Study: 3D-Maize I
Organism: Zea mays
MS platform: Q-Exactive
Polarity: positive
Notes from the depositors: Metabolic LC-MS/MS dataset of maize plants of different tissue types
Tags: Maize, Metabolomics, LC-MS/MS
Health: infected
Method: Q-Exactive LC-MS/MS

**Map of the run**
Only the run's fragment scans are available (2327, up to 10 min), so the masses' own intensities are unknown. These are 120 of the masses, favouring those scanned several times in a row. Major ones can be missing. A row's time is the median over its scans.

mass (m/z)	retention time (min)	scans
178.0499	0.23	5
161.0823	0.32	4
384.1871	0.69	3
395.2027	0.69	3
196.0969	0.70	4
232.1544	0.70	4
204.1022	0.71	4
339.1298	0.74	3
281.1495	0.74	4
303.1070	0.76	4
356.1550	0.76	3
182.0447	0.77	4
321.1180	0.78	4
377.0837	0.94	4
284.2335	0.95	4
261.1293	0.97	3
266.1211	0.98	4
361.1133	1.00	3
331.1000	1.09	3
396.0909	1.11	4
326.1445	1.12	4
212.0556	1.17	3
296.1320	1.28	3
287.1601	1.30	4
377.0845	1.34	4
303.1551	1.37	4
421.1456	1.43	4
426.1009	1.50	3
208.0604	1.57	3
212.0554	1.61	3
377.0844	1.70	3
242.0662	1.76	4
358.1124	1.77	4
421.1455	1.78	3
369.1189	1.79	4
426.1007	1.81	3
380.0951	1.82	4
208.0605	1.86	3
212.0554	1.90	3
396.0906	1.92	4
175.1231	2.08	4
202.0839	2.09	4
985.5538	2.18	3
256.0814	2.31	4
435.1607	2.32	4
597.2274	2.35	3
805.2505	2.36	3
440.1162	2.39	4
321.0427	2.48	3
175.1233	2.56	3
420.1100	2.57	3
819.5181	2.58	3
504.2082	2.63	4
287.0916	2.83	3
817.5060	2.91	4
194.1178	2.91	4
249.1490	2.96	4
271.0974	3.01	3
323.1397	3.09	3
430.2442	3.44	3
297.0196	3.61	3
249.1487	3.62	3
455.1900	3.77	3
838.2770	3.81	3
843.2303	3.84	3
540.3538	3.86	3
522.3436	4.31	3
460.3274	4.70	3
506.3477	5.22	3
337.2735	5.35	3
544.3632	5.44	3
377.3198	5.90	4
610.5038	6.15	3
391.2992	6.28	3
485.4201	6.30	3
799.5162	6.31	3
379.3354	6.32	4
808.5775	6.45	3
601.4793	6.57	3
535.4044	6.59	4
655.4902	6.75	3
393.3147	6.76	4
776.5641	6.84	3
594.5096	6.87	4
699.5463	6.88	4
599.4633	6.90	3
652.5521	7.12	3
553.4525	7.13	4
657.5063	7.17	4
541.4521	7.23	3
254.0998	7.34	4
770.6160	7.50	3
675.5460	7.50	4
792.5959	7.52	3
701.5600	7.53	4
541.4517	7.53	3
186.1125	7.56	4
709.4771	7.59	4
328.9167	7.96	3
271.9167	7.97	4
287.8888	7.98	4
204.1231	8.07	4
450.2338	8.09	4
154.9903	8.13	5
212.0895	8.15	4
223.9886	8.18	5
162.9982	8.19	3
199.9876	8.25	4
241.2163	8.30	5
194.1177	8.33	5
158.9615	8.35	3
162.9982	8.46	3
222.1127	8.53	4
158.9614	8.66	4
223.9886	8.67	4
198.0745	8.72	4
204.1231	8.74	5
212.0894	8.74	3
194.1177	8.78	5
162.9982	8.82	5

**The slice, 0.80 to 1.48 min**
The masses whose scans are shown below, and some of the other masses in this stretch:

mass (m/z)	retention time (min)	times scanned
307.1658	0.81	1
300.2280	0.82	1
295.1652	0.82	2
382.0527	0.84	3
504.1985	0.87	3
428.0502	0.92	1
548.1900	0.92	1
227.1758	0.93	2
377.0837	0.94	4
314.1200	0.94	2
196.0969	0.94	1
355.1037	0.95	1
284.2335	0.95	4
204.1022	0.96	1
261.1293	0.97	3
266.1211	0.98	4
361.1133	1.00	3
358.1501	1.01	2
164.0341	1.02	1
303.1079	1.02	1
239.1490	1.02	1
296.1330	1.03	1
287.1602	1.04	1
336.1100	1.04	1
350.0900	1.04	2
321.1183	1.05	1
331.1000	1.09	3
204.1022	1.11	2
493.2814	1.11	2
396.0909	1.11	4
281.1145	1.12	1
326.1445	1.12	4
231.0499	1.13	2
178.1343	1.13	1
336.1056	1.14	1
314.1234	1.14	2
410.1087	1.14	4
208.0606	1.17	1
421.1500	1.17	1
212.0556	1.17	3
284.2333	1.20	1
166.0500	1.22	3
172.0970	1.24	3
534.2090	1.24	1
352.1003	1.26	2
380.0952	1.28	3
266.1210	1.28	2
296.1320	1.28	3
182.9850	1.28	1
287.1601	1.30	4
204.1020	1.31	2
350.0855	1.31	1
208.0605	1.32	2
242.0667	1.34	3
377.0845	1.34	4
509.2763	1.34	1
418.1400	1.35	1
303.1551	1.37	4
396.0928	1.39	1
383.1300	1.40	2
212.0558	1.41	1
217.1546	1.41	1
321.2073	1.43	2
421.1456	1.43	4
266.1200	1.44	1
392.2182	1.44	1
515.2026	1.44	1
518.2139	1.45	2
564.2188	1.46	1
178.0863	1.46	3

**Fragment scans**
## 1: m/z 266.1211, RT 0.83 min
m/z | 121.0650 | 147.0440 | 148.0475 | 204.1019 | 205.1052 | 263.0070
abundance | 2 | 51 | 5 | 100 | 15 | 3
Ion C14H20NO2S+, likely [M]+ of C14H20NO2S; structure open.
Peak formulas, by exact mass: m/z 204.1019 C12H14NO2+ (loss of C2H6S); m/z 147.0440 C9H7O2+
Structure candidates for C14H20NO2S [M]+, most likely first: C[S+](C)CCCNC(=O)C=Cc1ccc(O)cc1 (in silico), p=0.24; not listed, p=0.76

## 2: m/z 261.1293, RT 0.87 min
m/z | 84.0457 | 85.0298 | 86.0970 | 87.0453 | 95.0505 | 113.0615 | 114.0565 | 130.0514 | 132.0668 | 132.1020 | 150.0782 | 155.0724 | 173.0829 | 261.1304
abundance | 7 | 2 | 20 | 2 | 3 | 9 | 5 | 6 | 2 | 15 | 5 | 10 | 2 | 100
Unassigned.

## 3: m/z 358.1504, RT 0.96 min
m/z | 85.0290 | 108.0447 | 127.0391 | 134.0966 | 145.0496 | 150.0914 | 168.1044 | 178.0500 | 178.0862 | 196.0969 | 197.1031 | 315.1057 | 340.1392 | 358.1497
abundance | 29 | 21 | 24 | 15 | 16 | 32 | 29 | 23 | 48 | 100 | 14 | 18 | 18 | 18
Tentative composition C16H24NO8+.
Peak formulas, by exact mass: m/z 358.1497 C16H24NO8+ (precursor); m/z 340.1392 C16H22NO7+ (loss of H2O); m/z 196.0969 C10H14NO3+; m/z 178.0862 C10H12NO2+; m/z 178.0500 C9H8NO3+; m/z 150.0914 C9H12NO+; m/z 145.0496 C6H9O4+; m/z 134.0966 C9H12N+; m/z 127.0391 C6H7O3+; m/z 108.0447 C6H6NO+; m/z 85.0290 C4H5O2+

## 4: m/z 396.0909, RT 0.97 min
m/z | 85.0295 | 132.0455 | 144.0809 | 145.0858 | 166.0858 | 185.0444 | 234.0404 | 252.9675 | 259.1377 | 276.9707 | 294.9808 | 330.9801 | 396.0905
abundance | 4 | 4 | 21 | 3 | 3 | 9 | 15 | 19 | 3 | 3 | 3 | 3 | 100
Tentatively DIMBOA + O-Hex, COc1ccc2c(c1)OC(OC1OC(CO)C(O)C(O)C1O)C(=O)N2O or a related isomer (C15H19NO10, [M+Na]+). This scan alone may not settle the call.
Peak formulas, by exact mass: m/z 396.0905 C15H19NNaO10+ (precursor); m/z 234.0404 C11H8NO5+; m/z 185.0444 C8H9O5+; m/z 166.0858 C9H12NO2+; m/z 144.0809 C10H10N+; m/z 132.0455 C8H6NO+; m/z 85.0295 C4H5O2+

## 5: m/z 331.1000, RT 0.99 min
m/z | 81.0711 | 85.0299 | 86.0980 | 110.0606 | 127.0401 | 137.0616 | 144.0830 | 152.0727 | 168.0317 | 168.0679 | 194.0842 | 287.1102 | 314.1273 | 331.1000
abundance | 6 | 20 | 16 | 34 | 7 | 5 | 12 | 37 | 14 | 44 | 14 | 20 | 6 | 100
Losses from the precursor: CO2 to 287.1102. By mass alone: 110.0606 C6H8NO+.

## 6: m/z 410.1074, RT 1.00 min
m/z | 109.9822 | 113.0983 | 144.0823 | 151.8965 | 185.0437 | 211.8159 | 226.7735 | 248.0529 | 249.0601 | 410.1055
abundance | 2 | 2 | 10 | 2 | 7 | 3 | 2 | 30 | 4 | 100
Ion C16H21NNaO10+, likely [M+Na]+ of C16H21NO10; structure open. This scan alone may not settle the call.
Peak formulas, by exact mass: m/z 410.1055 C16H21NNaO10+ (precursor); m/z 249.0601 C9H13O8+; m/z 248.0529 C10H11NNaO5+
Structure candidates for C16H21NO10 [M+Na]+, most likely first: COc1ccc2c(c1OC)OC(OC1OC(CO)C(O)C(O)C1O)C(=O)N2, p=0.30; not listed, p=0.70

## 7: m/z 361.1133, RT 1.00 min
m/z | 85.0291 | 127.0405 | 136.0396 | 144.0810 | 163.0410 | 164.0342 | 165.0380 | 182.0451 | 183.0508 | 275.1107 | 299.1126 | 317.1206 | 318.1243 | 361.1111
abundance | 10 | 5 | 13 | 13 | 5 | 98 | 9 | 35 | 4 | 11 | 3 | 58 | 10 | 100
By mass alone: 144.0810 C10H10N+, 85.0291 C4H5O2+.

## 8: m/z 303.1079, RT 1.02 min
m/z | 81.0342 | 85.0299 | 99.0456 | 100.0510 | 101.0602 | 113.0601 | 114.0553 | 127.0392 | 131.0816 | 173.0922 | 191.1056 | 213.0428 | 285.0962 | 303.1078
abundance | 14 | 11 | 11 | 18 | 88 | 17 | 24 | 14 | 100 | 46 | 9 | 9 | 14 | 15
Composition C13H19O8+; not identified further. This ion alone may not settle the call.

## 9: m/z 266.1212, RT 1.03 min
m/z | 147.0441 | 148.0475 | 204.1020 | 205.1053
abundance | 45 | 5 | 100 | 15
Ion C14H20NO2S+, likely [M]+ of C14H20NO2S; structure open.
Peak formulas, by exact mass: m/z 204.1020 C12H14NO2+ (loss of C2H6S); m/z 147.0441 C9H7O2+
Structure candidates for C14H20NO2S [M]+, most likely first: C[S+](C)CCCNC(=O)C=Cc1ccc(O)cc1 (in silico), p=0.24; not listed, p=0.76

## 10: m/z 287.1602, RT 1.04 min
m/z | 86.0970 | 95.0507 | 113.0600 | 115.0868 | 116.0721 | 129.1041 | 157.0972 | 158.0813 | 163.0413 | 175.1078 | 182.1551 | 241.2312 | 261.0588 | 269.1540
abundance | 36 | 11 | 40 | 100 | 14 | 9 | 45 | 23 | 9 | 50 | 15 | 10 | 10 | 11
Ion C13H23N2O5+, likely [M+H]+ of C13H22N2O5; structure open. Class: Carboxylic acids and derivatives.
Peak formulas, by exact mass: m/z 182.1551 C11H20NO+; m/z 175.1078 C7H15N2O3+; m/z 158.0813 C7H12NO3+; m/z 157.0972 C7H13N2O2+; m/z 115.0868 C5H11N2O+; m/z 113.0600 C6H9O2+; m/z 86.0970 C5H12N+
Structure candidates for C13H22N2O5 [M+H]+, most likely first: CC(=O)NC(CCCNC(=O)C=C(C)CCO)C(=O)O (in silico), p=0.16; CC(=O)CCCC(=O)NCCCC(NC(C)=O)C(=O)O (in silico), p=0.03; not listed, p=0.81

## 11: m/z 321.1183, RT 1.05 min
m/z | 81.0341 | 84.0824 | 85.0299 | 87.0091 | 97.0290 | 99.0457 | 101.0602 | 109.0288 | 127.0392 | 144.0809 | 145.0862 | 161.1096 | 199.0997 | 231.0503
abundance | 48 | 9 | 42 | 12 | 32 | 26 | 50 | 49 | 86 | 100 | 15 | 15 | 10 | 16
By mass alone: 127.0392 C6H7O3+, 109.0288 C6H5O2+, 101.0602 C5H9O2+, 97.0290 C5H5O2+, 81.0341 C5H5O+.

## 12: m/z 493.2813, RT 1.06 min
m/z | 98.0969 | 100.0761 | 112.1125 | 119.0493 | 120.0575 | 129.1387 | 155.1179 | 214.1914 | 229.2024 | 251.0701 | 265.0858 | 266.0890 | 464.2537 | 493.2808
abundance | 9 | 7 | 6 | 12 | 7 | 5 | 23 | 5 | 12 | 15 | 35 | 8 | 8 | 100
Tentatively O=C1C2c3cc(ccc3OC2c2ccc(O)cc2)C2CC(O)=NCCCN1CCCCNCCCN2 or a related isomer (C28H36N4O4, [M+H]+). Class: 2-arylbenzofuran flavonoids.
Peak formulas, by exact mass: m/z 493.2808 C28H37N4O4+ (precursor); m/z 464.2537 C27H34N3O4+ (loss of CH3N); m/z 265.0858 C17H13O3+; m/z 251.0701 C16H11O3+; m/z 229.2024 C11H25N4O+; m/z 214.1914 C11H24N3O+; m/z 155.1179 C8H15N2O+; m/z 129.1387 C7H17N2+; m/z 120.0575 C8H8O+•; m/z 119.0493 C8H7O+; m/z 112.1125 C7H14N+; m/z 100.0761 C5H10NO+; m/z 98.0969 C6H12N+
Structure candidates for C28H36N4O4 [M+H]+, most likely first: O=C1C2c3cc(ccc3OC2c2ccc(O)cc2)C2CC(O)=NCCCN1CCCCNCCCN2, p=0.35; O=C1CC2NCCCNCCCCN(CCCN1)C(=O)C=Cc1ccc(O)c(c1)Oc1ccc2cc1, p=0.12; O=C1CC2NCCCNCCCCN(CCCN1)C(=O)C1c3c(cccc32)OC1c1ccc(O)cc1, p=0.11; O=C1CC2NCCCCNCCCN(CCCN1)C(=O)C1c3cc2ccc3OC1c1ccc(O)cc1, p=0.06; not listed, p=0.36

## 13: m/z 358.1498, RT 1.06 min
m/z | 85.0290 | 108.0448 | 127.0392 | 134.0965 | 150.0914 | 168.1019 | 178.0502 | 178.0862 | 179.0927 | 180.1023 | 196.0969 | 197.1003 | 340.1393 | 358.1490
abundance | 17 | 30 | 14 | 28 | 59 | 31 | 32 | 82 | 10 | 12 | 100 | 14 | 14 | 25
Tentative composition C16H24NO8+.
Peak formulas, by exact mass: m/z 358.1490 C16H24NO8+ (precursor); m/z 340.1393 C16H22NO7+ (loss of H2O); m/z 196.0969 C10H14NO3+; m/z 180.1023 C10H14NO2+; m/z 179.0927 C7H15O5+; m/z 178.0862 C10H12NO2+; m/z 178.0502 C9H8NO3+; m/z 168.1019 C9H14NO2+; m/z 150.0914 C9H12NO+; m/z 134.0965 C9H12N+; m/z 127.0392 C6H7O3+; m/z 108.0448 C6H6NO+; m/z 85.0290 C4H5O2+

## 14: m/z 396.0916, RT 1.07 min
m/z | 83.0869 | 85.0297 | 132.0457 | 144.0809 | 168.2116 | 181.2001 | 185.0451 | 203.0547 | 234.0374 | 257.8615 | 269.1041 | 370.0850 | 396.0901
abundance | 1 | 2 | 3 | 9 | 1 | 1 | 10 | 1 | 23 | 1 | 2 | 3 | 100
Tentatively DIMBOA + O-Hex, COc1ccc2c(c1)OC(OC1OC(CO)C(O)C(O)C1O)C(=O)N2O or a related isomer (C15H19NO10, [M+Na]+). This scan alone may not settle the call.
Peak formulas, by exact mass: m/z 396.0901 C15H19NNaO10+ (precursor); m/z 234.0374 C9H9NNaO5+; m/z 203.0547 C8H11O6+; m/z 185.0451 C8H9O5+; m/z 144.0809 C10H10N+; m/z 132.0457 C8H6NO+

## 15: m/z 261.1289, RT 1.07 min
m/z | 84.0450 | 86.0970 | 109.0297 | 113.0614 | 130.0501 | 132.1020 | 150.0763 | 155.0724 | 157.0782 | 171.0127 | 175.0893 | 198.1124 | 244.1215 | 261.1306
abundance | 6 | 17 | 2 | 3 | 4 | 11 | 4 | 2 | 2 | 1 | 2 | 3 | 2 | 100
By mass alone: 130.0501 C5H8NO3+, 86.0970 C5H12N+, 84.0450 C4H6NO+.

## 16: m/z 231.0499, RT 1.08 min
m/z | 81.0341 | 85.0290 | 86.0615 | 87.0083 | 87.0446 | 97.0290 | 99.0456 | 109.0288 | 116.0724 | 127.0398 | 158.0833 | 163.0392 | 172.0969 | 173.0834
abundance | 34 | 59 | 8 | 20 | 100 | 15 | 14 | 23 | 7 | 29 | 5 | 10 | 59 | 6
Tentative composition C9H11O7+.
Peak formulas, by exact mass: m/z 127.0398 C6H7O3+; m/z 109.0288 C6H5O2+; m/z 97.0290 C5H5O2+; m/z 87.0446 C4H7O2+; m/z 87.0083 C3H3O3+; m/z 85.0290 C4H5O2+; m/z 81.0341 C5H5O+

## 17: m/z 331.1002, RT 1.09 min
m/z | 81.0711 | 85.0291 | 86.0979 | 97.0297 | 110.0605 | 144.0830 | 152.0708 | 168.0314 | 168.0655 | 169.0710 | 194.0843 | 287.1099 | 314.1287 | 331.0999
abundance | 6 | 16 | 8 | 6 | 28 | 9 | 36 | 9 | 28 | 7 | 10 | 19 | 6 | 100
By mass alone: 152.0708 C8H10NO2+, 110.0605 C6H8NO+, 85.0291 C4H5O2+.

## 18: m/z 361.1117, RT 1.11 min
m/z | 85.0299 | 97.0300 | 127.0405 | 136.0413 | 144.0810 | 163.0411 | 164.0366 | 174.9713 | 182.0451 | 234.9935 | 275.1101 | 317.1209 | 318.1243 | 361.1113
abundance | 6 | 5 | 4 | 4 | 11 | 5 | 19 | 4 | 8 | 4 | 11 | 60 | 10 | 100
Ion C13H22NaO10+, likely [M+Na]+ of C13H22O10; structure open.
Peak formulas, by exact mass: m/z 361.1113 C13H22NaO10+ (precursor); m/z 317.1209 C12H22NaO8+ (loss of CO2); m/z 275.1101 C10H20NaO7+ (loss of C3H2O3)
Structure candidates for C13H22O10 [M+Na]+, most likely first: CC(O)C(C)OC1OC(COC(=O)CC(=O)O)C(O)C(O)C1O (in silico), p=0.14; not listed, p=0.86

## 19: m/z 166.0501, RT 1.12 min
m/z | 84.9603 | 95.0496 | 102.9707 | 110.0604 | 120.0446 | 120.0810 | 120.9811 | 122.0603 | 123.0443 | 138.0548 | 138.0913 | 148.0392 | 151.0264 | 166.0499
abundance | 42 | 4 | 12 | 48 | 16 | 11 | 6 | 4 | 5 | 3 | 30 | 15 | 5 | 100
Tentative composition C8H8NO3+. Possibly formed in the source.

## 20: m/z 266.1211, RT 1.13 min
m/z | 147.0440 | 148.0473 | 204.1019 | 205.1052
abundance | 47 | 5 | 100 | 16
Ion C14H20NO2S+, likely [M]+ of C14H20NO2S; structure open.
Peak formulas, by exact mass: m/z 204.1019 C12H14NO2+ (loss of C2H6S); m/z 147.0440 C9H7O2+
Structure candidates for C14H20NO2S [M]+, most likely first: C[S+](C)CCCNC(=O)C=Cc1ccc(O)cc1 (in silico), p=0.24; not listed, p=0.76

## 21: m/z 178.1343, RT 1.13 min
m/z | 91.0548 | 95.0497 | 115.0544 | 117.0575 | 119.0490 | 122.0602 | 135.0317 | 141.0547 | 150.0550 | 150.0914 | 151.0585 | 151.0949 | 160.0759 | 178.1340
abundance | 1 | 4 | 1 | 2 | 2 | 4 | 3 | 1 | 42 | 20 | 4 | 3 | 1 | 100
Unassigned.

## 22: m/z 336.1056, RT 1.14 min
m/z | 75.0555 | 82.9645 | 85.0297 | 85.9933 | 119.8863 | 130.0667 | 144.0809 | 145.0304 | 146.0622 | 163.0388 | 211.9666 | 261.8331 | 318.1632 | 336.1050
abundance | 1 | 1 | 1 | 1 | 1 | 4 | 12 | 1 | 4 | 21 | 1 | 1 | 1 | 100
Ion C14H19NNaO7+, likely [M+Na]+ of C14H19NO7; structure open. This ion alone may not settle the call.
Peak formulas, by exact mass: m/z 336.1050 C14H19NNaO7+ (precursor); m/z 163.0388 C9H7O3+; m/z 144.0809 C10H10N+

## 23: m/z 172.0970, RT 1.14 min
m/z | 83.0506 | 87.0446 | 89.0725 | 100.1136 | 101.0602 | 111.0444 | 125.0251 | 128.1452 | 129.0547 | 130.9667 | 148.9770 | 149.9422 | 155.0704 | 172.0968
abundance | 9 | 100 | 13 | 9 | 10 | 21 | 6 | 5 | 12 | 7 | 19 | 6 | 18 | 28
Tentative composition C8H14NO3+.
Peak formulas, by exact mass: m/z 172.0968 C8H14NO3+ (precursor); m/z 155.0704 C8H11O3+ (loss of NH3); m/z 129.0547 C6H9O3+ (loss of C2H5N); m/z 111.0444 C6H7O2+ (loss of C2H7NO); m/z 101.0602 C5H9O2+ (loss of C3H5NO); m/z 87.0446 C4H7O2+ (loss of C4H7NO)

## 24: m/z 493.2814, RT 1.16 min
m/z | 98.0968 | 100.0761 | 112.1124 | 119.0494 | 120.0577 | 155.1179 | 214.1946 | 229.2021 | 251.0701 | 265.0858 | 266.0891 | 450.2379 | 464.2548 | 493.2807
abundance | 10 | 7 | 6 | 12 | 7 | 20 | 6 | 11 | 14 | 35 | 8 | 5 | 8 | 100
Tentatively O=C1C2c3cc(ccc3OC2c2ccc(O)cc2)C2CC(O)=NCCCN1CCCCNCCCN2 or a related isomer (C28H36N4O4, [M+H]+). Class: 2-arylbenzofuran flavonoids.
Peak formulas, by exact mass: m/z 493.2807 C28H37N4O4+ (precursor); m/z 464.2548 C27H34N3O4+ (loss of CH3N); m/z 450.2379 C26H32N3O4+ (loss of C2H5N); m/z 265.0858 C17H13O3+; m/z 251.0701 C16H11O3+; m/z 229.2021 C11H25N4O+; m/z 155.1179 C8H15N2O+; m/z 120.0577 C8H8O+•; m/z 119.0494 C8H7O+; m/z 112.1124 C7H14N+; m/z 100.0761 C5H10NO+; m/z 98.0968 C6H12N+
Structure candidates for C28H36N4O4 [M+H]+, most likely first: O=C1C2c3cc(ccc3OC2c2ccc(O)cc2)C2CC(O)=NCCCN1CCCCNCCCN2, p=0.35; O=C1CC2NCCCNCCCCN(CCCN1)C(=O)C=Cc1ccc(O)c(c1)Oc1ccc2cc1, p=0.12; O=C1CC2NCCCNCCCCN(CCCN1)C(=O)C1c3c(cccc32)OC1c1ccc(O)cc1, p=0.11; O=C1CC2NCCCCNCCCN(CCCN1)C(=O)C1c3cc2ccc3OC1c1ccc(O)cc1, p=0.06; not listed, p=0.36

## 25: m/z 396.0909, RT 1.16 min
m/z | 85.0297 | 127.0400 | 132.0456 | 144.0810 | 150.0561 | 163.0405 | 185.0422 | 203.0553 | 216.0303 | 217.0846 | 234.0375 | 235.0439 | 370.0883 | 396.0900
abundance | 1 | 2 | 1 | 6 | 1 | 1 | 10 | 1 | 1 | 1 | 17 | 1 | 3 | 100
Tentatively DIMBOA + O-Hex, COc1ccc2c(c1)OC(OC1OC(CO)C(O)C(O)C1O)C(=O)N2O or a related isomer (C15H19NO10, [M+Na]+). This scan alone may not settle the call.
Peak formulas, by exact mass: m/z 396.0900 C15H19NNaO10+ (precursor); m/z 370.0883 C14H19NaO10+•; m/z 235.0439 C6H12NaO8+; m/z 234.0375 C9H9NNaO5+; m/z 217.0846 C11H14NaO3+; m/z 216.0303 C11H6NO4+; m/z 203.0553 C8H11O6+; m/z 185.0422 C6H10NaO5+; m/z 150.0561 C8H8NO2+; m/z 144.0810 C10H10N+; m/z 132.0456 C8H6NO+; m/z 127.0400 C6H7O3+

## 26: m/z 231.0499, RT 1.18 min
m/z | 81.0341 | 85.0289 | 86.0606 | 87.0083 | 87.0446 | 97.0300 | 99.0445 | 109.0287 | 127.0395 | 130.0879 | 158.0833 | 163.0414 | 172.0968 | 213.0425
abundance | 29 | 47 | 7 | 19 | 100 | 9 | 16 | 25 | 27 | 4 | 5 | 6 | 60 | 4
Tentative composition C9H11O7+.
Peak formulas, by exact mass: m/z 127.0395 C6H7O3+; m/z 109.0287 C6H5O2+; m/z 99.0445 C5H7O2+; m/z 87.0446 C4H7O2+; m/z 87.0083 C3H3O3+; m/z 85.0289 C4H5O2+; m/z 81.0341 C5H5O+
Structure candidates for C9H14O9 [M+H-2H2O]+, most likely first: O=C(O)CC(=O)OCC1OC(O)C(O)C(O)C1O, p=0.43; not listed, p=0.57

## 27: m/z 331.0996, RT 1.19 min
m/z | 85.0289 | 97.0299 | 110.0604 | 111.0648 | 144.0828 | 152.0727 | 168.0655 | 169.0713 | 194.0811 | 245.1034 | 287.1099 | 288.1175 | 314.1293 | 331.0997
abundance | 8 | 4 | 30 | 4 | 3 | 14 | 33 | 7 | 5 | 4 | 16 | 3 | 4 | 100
Composition C12H20NaO9+; not identified further. This scan alone may not settle the call.

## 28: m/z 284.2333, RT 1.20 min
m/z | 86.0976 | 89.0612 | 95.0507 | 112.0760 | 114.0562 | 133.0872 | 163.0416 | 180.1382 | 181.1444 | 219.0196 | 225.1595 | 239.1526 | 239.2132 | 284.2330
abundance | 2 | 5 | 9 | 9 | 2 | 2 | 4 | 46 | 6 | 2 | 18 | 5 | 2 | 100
Losses from the precursor: C3H9N to 225.1595. By mass alone: 112.0760 C6H10NO+. Tentative formulas, best first: C15H30N3O2+ 0.19.

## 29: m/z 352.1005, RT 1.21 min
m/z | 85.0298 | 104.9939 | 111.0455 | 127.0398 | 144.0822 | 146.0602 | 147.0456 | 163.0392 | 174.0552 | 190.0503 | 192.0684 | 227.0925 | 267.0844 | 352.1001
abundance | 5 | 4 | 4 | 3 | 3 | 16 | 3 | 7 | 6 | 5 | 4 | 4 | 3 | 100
Ion C14H19NNaO8+, likely [M+Na]+ of C14H19NO8; structure open. This scan alone may not settle the call.
Peak formulas, by exact mass: m/z 352.1001 C14H19NNaO8+ (precursor); m/z 267.0844 C11H16NaO6+ (loss of C3H3NO2); m/z 227.0925 C11H15O5+; m/z 190.0503 C10H8NO3+; m/z 174.0552 C10H8NO2+; m/z 163.0392 C9H7O3+; m/z 146.0602 C9H8NO+; m/z 127.0398 C6H7O3+
Structure candidates for C14H19NO8 [M+Na]+, most likely first: Lithospermoside, N#CC=C1C=CC(O)C(O)C1OC1OC(CO)C(O)C(O)C1O, p=0.10; not listed, p=0.90

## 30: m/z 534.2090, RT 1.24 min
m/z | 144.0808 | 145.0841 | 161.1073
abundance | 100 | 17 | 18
By mass alone: 161.1073 C10H13N2+, 144.0808 C10H10N+.

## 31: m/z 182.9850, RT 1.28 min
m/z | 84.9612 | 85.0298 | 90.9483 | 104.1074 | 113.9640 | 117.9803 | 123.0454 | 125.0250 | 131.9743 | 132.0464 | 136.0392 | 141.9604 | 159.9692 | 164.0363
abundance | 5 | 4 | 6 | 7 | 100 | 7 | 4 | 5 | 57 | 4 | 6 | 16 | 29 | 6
Likely inorganic or metal-containing ion.

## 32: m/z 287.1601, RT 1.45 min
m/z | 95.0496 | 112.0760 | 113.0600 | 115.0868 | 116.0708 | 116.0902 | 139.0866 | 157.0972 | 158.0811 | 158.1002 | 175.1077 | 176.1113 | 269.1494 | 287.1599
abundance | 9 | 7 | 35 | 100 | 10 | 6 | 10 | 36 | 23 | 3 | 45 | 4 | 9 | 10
Ion C13H23N2O5+, likely [M+H]+ of C13H22N2O5; structure open. Class: Carboxylic acids and derivatives.
Peak formulas, by exact mass: m/z 287.1599 C13H23N2O5+ (precursor); m/z 269.1494 C13H21N2O4+ (loss of H2O); m/z 175.1077 C7H15N2O3+; m/z 158.0811 C7H12NO3+; m/z 157.0972 C7H13N2O2+; m/z 139.0866 C7H11N2O+; m/z 116.0708 C5H10NO2+; m/z 115.0868 C5H11N2O+; m/z 113.0600 C6H9O2+; m/z 112.0760 C6H10NO+; m/z 95.0496 C6H7O+
Structure candidates for C13H22N2O5 [M+H]+, most likely first: CC(=O)NC(CCCNC(=O)C=C(C)CCO)C(=O)O (in silico), p=0.16; CC(=O)CCCC(=O)NCCCC(NC(C)=O)C(=O)O (in silico), p=0.03; not listed, p=0.81

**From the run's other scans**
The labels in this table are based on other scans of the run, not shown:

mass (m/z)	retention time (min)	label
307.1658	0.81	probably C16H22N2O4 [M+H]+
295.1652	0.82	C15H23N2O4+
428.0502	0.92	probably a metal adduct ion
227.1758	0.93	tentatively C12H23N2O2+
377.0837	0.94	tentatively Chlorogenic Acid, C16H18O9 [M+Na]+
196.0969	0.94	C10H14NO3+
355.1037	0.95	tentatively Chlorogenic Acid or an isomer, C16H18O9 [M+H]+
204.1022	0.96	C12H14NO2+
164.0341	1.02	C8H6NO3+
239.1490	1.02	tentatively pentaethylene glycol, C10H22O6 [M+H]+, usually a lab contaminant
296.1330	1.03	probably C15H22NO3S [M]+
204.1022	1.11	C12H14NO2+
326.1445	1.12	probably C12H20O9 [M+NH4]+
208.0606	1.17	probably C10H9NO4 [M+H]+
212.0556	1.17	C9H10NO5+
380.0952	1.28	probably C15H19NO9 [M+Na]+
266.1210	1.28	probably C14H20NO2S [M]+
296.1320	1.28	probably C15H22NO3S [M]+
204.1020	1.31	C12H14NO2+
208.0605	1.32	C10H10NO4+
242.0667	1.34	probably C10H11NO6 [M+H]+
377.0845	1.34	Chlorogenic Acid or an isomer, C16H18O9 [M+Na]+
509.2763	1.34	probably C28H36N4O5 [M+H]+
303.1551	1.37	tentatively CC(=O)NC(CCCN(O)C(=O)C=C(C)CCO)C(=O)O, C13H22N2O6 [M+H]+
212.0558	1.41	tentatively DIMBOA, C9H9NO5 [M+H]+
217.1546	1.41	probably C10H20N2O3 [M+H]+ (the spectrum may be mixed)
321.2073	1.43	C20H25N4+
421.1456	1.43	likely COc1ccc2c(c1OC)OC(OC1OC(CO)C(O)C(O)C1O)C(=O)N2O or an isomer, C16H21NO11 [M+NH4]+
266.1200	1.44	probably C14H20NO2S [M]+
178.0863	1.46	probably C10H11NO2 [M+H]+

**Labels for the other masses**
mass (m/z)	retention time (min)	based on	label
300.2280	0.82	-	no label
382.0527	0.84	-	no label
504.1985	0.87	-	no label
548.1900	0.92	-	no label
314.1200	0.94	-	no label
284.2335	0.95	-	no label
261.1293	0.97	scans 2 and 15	no label
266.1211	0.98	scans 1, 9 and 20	probably C14H20NO2S [M]+
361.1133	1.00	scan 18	probably C13H22O10 [M+Na]+
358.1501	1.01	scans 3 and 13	tentatively C16H24NO8+
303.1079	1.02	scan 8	probably C13H19O8+
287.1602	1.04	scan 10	probably C13H22N2O5 [M+H]+
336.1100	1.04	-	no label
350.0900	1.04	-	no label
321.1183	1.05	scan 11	no label
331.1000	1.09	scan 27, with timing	probably [M+Na]+ of the molecule that gives 326.1445 (C12H20O9)
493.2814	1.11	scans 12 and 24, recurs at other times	tentatively O=C1C2c3cc(ccc3OC2c2ccc(O)cc2)C2CC(O)=NCCCN1CCCCNCCCN2 or an isomer, C28H36N4O4 [M+H]+ (perhaps background, or a peak's tail)
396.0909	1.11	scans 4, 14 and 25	tentatively DIMBOA + O-Hex or an isomer, C15H19NO10 [M+Na]+
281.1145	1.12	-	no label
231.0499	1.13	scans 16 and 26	tentatively C9H11O7+
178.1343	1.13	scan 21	no label
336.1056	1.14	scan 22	probably C14H19NO7 [M+Na]+
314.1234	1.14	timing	probably [M+H]+ of the molecule that gives 336.1056 (C14H19NO7)
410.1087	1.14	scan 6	probably C16H21NO10 [M+Na]+
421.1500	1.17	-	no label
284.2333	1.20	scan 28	no label
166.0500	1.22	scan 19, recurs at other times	tentatively C8H8NO3+ (perhaps background, or a peak's tail)
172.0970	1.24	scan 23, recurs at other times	tentatively C8H14NO3+ (perhaps background, or a peak's tail)
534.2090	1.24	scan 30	no label
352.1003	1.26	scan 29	probably C14H19NO8 [M+Na]+
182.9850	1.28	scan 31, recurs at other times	probably an inorganic or metal-containing ion (perhaps background, or a peak's tail)
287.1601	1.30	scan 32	probably C13H22N2O5 [M+H]+
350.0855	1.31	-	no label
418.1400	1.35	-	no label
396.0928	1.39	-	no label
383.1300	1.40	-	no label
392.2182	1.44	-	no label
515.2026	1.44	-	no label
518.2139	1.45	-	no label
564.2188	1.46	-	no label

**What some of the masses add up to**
- At 1.12 min, 2 masses probably come from one molecule, C12H20O9: 326.1445 [M+NH4]+ and 331.1000 [M+Na]+.
- At 1.14 min, 2 masses probably come from one molecule, C14H19NO7: 336.1056 [M+Na]+ and 314.1234 [M+H]+.